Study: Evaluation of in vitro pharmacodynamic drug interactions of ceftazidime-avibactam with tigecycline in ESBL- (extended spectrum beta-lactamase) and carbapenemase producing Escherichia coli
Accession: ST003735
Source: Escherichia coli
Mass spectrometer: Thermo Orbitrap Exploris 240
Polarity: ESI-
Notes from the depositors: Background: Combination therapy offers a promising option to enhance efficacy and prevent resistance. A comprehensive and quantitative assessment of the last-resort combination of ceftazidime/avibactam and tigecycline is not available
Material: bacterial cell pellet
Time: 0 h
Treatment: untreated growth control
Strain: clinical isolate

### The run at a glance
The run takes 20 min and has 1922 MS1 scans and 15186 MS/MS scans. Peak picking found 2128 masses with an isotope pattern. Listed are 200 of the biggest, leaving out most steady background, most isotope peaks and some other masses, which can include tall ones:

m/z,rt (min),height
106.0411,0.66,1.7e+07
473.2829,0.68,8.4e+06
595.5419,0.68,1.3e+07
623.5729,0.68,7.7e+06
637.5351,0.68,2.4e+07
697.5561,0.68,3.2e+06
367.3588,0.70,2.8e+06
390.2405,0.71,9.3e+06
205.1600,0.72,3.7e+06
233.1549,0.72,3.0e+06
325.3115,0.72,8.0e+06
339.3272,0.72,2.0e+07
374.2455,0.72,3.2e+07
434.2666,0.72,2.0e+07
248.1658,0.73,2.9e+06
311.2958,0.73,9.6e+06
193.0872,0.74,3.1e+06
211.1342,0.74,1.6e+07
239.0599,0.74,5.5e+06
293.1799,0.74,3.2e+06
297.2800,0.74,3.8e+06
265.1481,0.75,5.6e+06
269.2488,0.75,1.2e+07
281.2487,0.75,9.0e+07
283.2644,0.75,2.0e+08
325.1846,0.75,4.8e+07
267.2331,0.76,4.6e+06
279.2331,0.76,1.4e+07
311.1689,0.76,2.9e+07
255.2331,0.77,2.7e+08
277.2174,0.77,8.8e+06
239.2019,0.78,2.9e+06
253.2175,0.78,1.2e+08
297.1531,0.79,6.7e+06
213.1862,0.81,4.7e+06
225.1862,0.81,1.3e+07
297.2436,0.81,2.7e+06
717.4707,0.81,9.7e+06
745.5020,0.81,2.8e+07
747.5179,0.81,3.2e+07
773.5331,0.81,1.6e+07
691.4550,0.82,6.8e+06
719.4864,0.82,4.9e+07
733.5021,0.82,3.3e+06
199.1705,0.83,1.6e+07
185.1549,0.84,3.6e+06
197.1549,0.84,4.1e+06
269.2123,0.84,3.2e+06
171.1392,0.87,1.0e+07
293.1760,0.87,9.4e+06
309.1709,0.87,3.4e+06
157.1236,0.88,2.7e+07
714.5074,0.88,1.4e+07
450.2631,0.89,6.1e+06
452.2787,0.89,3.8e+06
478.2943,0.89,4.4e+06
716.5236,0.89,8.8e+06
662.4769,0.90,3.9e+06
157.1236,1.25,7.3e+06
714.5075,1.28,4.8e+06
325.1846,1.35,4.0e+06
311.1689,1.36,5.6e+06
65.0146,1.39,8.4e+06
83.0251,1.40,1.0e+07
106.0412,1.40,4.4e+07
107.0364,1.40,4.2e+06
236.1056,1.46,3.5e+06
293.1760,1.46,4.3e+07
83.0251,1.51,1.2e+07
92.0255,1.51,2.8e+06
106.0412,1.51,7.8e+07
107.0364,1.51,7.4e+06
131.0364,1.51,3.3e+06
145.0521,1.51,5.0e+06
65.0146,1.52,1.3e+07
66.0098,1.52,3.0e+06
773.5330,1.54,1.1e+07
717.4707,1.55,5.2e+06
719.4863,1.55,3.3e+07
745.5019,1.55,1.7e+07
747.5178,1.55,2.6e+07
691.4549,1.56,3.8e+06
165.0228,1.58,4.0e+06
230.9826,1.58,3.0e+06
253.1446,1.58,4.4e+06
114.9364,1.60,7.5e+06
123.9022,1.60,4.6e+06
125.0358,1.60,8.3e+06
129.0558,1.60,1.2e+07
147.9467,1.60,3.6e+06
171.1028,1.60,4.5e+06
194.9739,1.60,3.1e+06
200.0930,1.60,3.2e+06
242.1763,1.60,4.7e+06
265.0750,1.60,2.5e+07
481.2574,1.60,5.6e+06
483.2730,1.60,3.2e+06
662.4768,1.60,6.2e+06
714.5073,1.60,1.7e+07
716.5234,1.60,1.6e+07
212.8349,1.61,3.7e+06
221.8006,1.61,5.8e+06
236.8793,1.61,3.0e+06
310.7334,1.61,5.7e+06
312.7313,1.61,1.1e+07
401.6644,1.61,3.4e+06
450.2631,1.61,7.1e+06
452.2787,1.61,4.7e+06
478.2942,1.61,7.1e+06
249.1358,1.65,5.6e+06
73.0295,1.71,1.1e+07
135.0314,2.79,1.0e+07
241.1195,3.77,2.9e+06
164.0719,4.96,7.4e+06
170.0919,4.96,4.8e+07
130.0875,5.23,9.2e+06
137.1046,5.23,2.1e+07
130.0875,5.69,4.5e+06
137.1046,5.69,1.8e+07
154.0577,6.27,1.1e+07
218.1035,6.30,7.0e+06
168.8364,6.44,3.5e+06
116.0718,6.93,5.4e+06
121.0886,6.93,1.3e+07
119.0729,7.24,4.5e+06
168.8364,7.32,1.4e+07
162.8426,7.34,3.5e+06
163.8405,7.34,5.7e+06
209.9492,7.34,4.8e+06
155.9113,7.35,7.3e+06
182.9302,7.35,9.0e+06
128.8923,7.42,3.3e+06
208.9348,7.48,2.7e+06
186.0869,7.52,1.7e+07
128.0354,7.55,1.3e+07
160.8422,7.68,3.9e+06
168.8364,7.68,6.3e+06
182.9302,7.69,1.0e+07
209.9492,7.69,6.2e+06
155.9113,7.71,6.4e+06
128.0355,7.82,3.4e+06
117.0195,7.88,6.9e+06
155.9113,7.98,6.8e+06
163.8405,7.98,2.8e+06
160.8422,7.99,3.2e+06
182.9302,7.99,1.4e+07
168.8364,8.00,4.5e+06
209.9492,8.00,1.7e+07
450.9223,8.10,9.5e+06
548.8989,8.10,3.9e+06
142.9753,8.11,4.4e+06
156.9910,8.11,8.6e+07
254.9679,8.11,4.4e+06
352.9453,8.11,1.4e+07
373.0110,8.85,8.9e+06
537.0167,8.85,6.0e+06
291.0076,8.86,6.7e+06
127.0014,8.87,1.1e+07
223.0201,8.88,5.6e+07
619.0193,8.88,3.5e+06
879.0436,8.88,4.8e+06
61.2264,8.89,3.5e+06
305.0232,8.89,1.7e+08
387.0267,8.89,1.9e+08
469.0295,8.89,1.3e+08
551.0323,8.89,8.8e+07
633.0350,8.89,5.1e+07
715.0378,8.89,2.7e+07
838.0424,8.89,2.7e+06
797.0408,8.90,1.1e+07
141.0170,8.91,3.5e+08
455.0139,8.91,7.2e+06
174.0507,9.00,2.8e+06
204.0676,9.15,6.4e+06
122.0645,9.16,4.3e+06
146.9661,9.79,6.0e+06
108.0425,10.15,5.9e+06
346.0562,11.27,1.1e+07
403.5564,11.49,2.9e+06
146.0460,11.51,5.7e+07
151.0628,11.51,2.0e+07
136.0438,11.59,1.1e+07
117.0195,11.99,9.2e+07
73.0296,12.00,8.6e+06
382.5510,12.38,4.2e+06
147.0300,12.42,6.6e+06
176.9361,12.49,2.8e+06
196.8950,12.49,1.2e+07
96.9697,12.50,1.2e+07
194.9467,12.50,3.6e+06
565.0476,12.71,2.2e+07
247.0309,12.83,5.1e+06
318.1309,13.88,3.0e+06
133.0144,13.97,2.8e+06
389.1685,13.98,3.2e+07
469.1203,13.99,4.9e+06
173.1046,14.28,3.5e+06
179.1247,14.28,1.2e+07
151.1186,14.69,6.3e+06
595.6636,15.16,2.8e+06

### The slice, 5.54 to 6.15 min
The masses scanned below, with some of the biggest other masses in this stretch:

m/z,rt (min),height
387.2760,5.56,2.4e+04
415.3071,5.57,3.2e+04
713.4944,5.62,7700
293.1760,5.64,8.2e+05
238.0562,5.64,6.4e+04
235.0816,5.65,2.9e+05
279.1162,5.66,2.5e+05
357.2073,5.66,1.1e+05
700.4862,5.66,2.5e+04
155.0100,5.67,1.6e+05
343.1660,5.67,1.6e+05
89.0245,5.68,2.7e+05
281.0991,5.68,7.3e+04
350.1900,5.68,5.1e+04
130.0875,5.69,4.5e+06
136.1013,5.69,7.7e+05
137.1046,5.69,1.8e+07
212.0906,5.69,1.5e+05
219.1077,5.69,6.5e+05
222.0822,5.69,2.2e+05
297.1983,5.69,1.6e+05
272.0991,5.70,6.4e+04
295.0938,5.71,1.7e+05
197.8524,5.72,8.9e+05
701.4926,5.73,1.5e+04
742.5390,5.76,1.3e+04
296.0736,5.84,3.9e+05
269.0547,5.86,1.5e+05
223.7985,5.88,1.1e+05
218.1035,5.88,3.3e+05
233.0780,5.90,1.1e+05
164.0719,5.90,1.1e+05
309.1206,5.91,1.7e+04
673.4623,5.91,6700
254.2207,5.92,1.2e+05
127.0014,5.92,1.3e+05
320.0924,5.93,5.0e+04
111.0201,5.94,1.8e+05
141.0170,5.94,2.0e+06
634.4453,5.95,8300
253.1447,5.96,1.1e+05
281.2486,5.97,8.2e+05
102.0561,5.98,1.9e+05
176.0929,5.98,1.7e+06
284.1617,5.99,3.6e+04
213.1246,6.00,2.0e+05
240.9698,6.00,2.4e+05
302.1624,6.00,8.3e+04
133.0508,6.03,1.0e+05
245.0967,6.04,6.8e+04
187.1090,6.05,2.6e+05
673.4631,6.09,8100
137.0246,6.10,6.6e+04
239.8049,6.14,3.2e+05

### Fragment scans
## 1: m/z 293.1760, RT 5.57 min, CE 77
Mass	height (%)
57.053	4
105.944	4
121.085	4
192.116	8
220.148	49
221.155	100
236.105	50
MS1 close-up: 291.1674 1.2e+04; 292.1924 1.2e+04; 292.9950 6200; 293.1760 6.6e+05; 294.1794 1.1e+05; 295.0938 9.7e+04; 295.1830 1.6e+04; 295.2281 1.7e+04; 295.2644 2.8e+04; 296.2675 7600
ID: Level 4: C17H25O4-.
Assigned peaks: 236.105 = C13H16O4-•; 221.155 = C14H21O2- loss of C3H4O2; 220.148 = C14H20O2-•

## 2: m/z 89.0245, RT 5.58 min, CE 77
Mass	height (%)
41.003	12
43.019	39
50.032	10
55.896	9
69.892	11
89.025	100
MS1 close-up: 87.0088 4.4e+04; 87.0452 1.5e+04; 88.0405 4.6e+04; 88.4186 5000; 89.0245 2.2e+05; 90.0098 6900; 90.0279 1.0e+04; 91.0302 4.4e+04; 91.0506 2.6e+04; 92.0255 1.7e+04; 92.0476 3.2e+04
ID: Ion formula C3H5O3-; adduct and structure open. Possibly formed in the source.
Assigned peaks: 89.025 = precursor; 43.019 = C2H3O- loss of CH2O2; 41.003 = C2HO- loss of CH4O2

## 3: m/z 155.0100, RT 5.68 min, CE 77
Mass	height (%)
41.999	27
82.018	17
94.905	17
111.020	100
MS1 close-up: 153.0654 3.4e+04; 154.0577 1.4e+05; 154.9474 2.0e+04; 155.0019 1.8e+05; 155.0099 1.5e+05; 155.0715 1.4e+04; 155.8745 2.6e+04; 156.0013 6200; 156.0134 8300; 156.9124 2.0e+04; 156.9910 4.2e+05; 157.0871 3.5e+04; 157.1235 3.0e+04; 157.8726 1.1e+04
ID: Ion C5H3N2O4-, likely [M-H]- of C5H4N2O4; structure open.
Assigned peaks: 111.020 = C4H3N2O2- loss of CO2; 82.018 = C3H2N2O-•; 41.999 = CNO-
Candidates for C5H4N2O4 [M-H]-, with the chance of each: Orotic acid, O=C(O)c1cc(O)nc(O)n1, p=0.36; other, p=0.64

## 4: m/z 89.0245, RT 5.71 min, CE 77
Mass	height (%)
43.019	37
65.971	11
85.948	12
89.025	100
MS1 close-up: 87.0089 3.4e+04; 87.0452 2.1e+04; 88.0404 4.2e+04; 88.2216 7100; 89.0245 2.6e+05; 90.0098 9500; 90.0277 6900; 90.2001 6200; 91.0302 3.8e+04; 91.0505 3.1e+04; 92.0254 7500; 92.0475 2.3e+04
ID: Ion formula C3H5O3-; adduct and structure open.
Assigned peaks: 89.025 = precursor; 43.019 = C2H3O- loss of CH2O2

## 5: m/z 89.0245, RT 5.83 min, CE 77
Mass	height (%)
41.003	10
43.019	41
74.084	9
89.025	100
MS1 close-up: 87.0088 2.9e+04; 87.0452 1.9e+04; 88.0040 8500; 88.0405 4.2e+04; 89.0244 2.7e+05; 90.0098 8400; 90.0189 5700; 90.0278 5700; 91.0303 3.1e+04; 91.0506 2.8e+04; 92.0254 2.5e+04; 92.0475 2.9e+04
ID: Ion formula C3H5O3-; adduct and structure open.
Assigned peaks: 89.025 = precursor; 43.019 = C2H3O- loss of CH2O2; 41.003 = C2HO- loss of CH4O2

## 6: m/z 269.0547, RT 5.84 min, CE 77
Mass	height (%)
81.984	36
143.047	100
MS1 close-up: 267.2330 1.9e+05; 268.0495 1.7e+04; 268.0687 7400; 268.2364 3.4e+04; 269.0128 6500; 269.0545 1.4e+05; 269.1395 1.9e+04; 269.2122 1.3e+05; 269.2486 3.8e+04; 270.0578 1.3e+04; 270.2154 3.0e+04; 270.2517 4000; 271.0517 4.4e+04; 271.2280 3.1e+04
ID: Ion formula C8H14ClN2O6-; adduct and structure open. This ion alone may not settle the call.
Assigned peaks: 143.047 = C5H7N2O3-

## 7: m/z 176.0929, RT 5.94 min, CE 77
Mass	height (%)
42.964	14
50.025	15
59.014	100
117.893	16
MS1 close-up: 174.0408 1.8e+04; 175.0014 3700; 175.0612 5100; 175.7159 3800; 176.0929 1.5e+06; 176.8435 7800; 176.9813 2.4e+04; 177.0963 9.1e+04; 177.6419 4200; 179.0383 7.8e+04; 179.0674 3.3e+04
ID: Ion formula C7H14NO4-; adduct and structure open.
Assigned peaks: 59.014 = C2H3O2-

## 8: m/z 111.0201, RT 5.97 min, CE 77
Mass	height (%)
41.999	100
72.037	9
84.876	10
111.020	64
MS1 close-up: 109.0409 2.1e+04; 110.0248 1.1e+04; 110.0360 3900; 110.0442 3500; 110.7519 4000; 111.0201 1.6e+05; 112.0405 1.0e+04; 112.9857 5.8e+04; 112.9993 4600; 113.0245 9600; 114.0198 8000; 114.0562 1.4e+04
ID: Ion formula C4H3N2O2-; adduct and structure open.
Assigned peaks: 111.020 = precursor; 41.999 = CNO- loss of C3H3NO

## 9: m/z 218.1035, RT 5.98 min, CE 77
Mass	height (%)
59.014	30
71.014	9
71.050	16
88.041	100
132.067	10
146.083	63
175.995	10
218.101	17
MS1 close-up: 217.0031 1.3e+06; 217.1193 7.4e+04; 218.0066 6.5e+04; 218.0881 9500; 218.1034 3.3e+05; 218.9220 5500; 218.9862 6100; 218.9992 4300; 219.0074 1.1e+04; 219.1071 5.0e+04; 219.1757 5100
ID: Level 2: pantothenic acid | C9H17NO5 | [M-H]- | CC(C)(CO)C(O)C(=O)NCCC(=O)O. Belongs to Organooxygen compounds.
Assigned peaks: 218.101 = precursor; 146.083 = C6H12NO3- (piece *NC(=O)C(O)C(C)(C)CO); 88.041 = C3H6NO2-; 71.050 = C4H7O- (piece *C(C)(C)CO); 71.014 = C3H3O2-; 59.014 = C2H3O2- acetate or sugar cross-ring ion

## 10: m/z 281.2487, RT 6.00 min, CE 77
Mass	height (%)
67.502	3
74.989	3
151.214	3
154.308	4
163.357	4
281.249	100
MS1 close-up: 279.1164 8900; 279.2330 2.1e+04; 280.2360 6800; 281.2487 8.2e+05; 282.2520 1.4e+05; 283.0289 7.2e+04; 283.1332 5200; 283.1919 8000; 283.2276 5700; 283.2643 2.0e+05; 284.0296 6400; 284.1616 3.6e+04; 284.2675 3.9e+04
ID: Ion formula C18H33O2-; adduct and structure open. A better scan would help confirm this.

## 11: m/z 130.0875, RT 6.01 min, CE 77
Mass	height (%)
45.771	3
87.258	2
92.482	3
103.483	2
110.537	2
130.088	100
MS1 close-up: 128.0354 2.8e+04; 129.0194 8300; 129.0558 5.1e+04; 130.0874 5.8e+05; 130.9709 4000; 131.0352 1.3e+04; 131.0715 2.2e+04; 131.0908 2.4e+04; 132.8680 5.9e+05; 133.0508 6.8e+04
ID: Ion formula C6H12NO2-; adduct and structure open. A better scan would help confirm this.

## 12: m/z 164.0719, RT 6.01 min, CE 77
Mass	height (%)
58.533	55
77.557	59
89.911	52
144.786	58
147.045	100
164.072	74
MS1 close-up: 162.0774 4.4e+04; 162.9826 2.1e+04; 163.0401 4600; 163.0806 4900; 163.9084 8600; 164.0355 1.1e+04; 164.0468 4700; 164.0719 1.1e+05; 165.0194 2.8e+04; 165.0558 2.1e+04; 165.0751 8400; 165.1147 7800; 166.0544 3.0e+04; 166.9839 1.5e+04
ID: Ion formula C9H10NO2-; adduct and structure open. A better scan would help confirm this. Some main peaks are unassigned, so the spectrum may be mixed.

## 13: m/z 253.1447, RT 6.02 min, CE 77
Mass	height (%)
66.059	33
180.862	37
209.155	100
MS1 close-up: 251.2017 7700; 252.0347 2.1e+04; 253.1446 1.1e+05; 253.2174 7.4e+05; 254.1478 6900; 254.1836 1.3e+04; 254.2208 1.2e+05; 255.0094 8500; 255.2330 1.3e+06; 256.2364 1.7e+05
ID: Ion C14H21O4-, likely [M-H]- of C14H22O4; structure open. The spectrum may be mixed.
Assigned peaks: 209.155 = C13H21O2- loss of CO2
Candidates for C14H22O4 [M-H]-, with the chance of each: C=C1C(=O)OC(CCCCCCCC)C1C(=O)O, p=0.30; 4-methyl-2-octyl-5-oxo-2H-furan-3-carboxylic acid, CCCCCCCCC1OC(=O)C(C)=C1C(=O)O, p=0.03; other, p=0.67

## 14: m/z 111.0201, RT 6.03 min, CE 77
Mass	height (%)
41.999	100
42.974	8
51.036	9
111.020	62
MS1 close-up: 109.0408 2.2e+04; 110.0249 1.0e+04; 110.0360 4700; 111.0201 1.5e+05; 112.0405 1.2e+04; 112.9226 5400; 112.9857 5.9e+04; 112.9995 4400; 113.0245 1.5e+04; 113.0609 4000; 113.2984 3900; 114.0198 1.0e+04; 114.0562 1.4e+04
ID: Ion formula C4H3N2O2-; adduct and structure open.
Assigned peaks: 111.020 = precursor; 41.999 = CNO- loss of C3H3NO

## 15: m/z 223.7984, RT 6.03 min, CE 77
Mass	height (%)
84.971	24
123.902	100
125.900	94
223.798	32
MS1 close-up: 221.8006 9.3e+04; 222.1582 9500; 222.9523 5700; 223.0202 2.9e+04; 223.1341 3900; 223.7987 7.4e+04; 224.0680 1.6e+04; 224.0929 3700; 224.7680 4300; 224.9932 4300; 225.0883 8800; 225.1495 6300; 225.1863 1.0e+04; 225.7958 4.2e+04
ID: Likely inorganic or metal-containing ion. A better scan would help confirm this.

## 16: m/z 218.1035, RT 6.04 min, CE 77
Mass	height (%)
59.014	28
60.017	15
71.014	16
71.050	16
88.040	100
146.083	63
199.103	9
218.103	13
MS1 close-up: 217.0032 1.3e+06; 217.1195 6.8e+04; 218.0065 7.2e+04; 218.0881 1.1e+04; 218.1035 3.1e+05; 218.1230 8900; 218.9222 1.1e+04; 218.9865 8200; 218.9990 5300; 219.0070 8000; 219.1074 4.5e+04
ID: Level 2: pantothenic acid | C9H17NO5 | [M-H]- | CC(C)(CO)C(O)C(=O)NCCC(=O)O. Class: Organic oxygen compounds > Organooxygen compounds.
Assigned peaks: 218.103 = precursor; 146.083 = C6H12NO3- (piece *NC(=O)C(O)C(C)(C)CO); 88.040 = C3H6NO2-; 71.050 = C4H7O- (piece *C(C)(C)CO); 71.014 = C3H3O2-; 59.014 = C2H3O2- acetate or sugar cross-ring ion

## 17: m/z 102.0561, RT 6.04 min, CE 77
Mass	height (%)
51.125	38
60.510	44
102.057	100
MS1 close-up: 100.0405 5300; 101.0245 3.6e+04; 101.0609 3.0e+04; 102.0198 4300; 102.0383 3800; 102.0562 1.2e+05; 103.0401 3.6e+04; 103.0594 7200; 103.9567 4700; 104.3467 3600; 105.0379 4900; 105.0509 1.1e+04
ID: Ion formula C4H8NO2-; adduct and structure open. A better scan would help confirm this.

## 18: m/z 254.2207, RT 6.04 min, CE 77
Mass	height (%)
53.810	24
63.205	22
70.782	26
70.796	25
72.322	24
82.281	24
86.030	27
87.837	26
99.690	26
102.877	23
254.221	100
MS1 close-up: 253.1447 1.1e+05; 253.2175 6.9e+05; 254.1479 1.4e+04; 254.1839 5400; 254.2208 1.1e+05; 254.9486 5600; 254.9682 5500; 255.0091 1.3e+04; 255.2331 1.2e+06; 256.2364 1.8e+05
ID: Ion formula probably C16H29O2-. The selected precursor is its M+1 isotope peak.

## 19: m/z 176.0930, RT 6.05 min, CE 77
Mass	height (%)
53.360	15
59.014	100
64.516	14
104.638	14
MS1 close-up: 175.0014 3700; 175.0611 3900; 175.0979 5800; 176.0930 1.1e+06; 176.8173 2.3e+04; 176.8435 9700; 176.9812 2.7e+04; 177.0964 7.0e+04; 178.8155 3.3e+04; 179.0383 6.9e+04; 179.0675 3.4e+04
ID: Ion formula C7H14NO4-; adduct and structure open. A better scan would help confirm this.
Assigned peaks: 59.014 = C2H3O2-

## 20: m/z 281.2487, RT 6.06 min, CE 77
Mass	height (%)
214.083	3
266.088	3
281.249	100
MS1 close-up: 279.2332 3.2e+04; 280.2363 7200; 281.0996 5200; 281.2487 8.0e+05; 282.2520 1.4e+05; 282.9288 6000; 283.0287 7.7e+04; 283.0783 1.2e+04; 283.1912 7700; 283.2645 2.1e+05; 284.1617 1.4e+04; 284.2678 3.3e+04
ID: Ion formula C18H33O2-; adduct and structure open. A better scan would help confirm this.

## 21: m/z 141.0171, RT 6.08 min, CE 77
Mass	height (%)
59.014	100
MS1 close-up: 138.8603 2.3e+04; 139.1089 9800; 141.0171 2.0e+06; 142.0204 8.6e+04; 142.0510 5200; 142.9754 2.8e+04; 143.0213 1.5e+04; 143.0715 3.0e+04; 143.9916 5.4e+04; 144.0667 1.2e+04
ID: Ion formula probably C4H6NaO4-. This ion alone may not settle the call.
Assigned peaks: 59.014 = C2H3O2- loss of C2H3NaO2

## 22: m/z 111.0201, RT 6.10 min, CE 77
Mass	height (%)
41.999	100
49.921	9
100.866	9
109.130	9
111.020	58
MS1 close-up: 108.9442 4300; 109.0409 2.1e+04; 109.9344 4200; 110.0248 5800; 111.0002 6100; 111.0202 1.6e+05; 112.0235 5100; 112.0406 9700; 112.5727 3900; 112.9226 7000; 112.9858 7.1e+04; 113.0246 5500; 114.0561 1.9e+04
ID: Ion formula C4H3N2O2-; adduct and structure open.
Assigned peaks: 111.020 = precursor; 41.999 = CNO- loss of C3H3NO

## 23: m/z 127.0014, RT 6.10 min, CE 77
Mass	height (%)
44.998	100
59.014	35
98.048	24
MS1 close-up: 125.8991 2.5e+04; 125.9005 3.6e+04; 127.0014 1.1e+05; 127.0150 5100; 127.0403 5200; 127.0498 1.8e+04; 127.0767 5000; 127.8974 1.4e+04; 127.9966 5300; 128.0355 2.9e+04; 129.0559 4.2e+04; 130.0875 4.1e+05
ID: Likely salt cluster ion: C3H4O4Na-.

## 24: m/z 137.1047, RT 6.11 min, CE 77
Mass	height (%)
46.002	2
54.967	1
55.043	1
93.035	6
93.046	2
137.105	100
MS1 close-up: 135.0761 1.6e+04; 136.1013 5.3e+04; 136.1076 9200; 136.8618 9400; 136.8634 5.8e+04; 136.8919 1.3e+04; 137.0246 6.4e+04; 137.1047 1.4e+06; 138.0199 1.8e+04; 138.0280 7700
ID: No formula scored well. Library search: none.

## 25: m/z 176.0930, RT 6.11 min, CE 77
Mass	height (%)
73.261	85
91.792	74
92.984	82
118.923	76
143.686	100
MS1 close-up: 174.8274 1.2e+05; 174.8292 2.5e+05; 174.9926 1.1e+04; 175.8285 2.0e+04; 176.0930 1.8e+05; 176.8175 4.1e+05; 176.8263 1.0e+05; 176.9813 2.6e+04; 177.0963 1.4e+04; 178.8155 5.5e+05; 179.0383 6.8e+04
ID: Ion formula C7H14NO4-; adduct and structure open. A better scan would help confirm this. Some main peaks are unassigned, so the spectrum may be mixed.

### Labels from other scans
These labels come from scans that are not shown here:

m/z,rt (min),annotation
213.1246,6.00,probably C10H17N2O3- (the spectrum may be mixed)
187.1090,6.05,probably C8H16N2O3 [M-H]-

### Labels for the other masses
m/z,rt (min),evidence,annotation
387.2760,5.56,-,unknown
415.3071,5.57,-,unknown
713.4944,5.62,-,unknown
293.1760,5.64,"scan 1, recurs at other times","C17H25O4- (perhaps background, or a peak's tail)"
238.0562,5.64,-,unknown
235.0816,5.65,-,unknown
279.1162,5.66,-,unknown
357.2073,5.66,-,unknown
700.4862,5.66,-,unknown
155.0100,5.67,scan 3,probably C5H4N2O4 [M-H]-
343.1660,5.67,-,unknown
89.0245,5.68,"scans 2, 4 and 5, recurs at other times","C3H5O3- (perhaps background, or a peak's tail)"
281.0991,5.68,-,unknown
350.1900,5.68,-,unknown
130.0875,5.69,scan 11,probably C6H12NO2-
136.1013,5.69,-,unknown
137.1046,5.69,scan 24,unknown
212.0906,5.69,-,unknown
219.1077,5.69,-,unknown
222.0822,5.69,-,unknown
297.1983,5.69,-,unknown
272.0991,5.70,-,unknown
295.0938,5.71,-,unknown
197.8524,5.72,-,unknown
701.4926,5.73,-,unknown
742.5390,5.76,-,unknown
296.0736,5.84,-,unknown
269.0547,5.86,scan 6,probably C8H14ClN2O6-
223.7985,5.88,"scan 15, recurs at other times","probably an inorganic or metal-containing ion (perhaps background, or a peak's tail)"
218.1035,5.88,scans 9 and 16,"putatively pantothenic acid, C9H17NO5 [M-H]-"
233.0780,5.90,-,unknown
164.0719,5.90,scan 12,probably C9H10NO2- (the spectrum may be mixed)
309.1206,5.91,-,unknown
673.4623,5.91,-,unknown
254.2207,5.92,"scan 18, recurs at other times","perhaps an isotope peak of C16H29O2- (perhaps background, or a peak's tail)"
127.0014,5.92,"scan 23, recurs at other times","probably a salt cluster ion (perhaps background, or a peak's tail)"
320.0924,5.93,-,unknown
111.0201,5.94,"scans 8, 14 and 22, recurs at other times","C4H3N2O2- (perhaps background, or a peak's tail)"
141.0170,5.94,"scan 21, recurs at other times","tentatively C4H6NaO4- (perhaps background, or a peak's tail)"
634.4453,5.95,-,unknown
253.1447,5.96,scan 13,probably C14H22O4 [M-H]- (the spectrum may be mixed)
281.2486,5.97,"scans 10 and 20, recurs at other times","probably C18H33O2- (perhaps background, or a peak's tail)"
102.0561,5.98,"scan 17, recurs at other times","probably C4H8NO2- (perhaps background, or a peak's tail)"
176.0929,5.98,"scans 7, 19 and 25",C7H14NO4-
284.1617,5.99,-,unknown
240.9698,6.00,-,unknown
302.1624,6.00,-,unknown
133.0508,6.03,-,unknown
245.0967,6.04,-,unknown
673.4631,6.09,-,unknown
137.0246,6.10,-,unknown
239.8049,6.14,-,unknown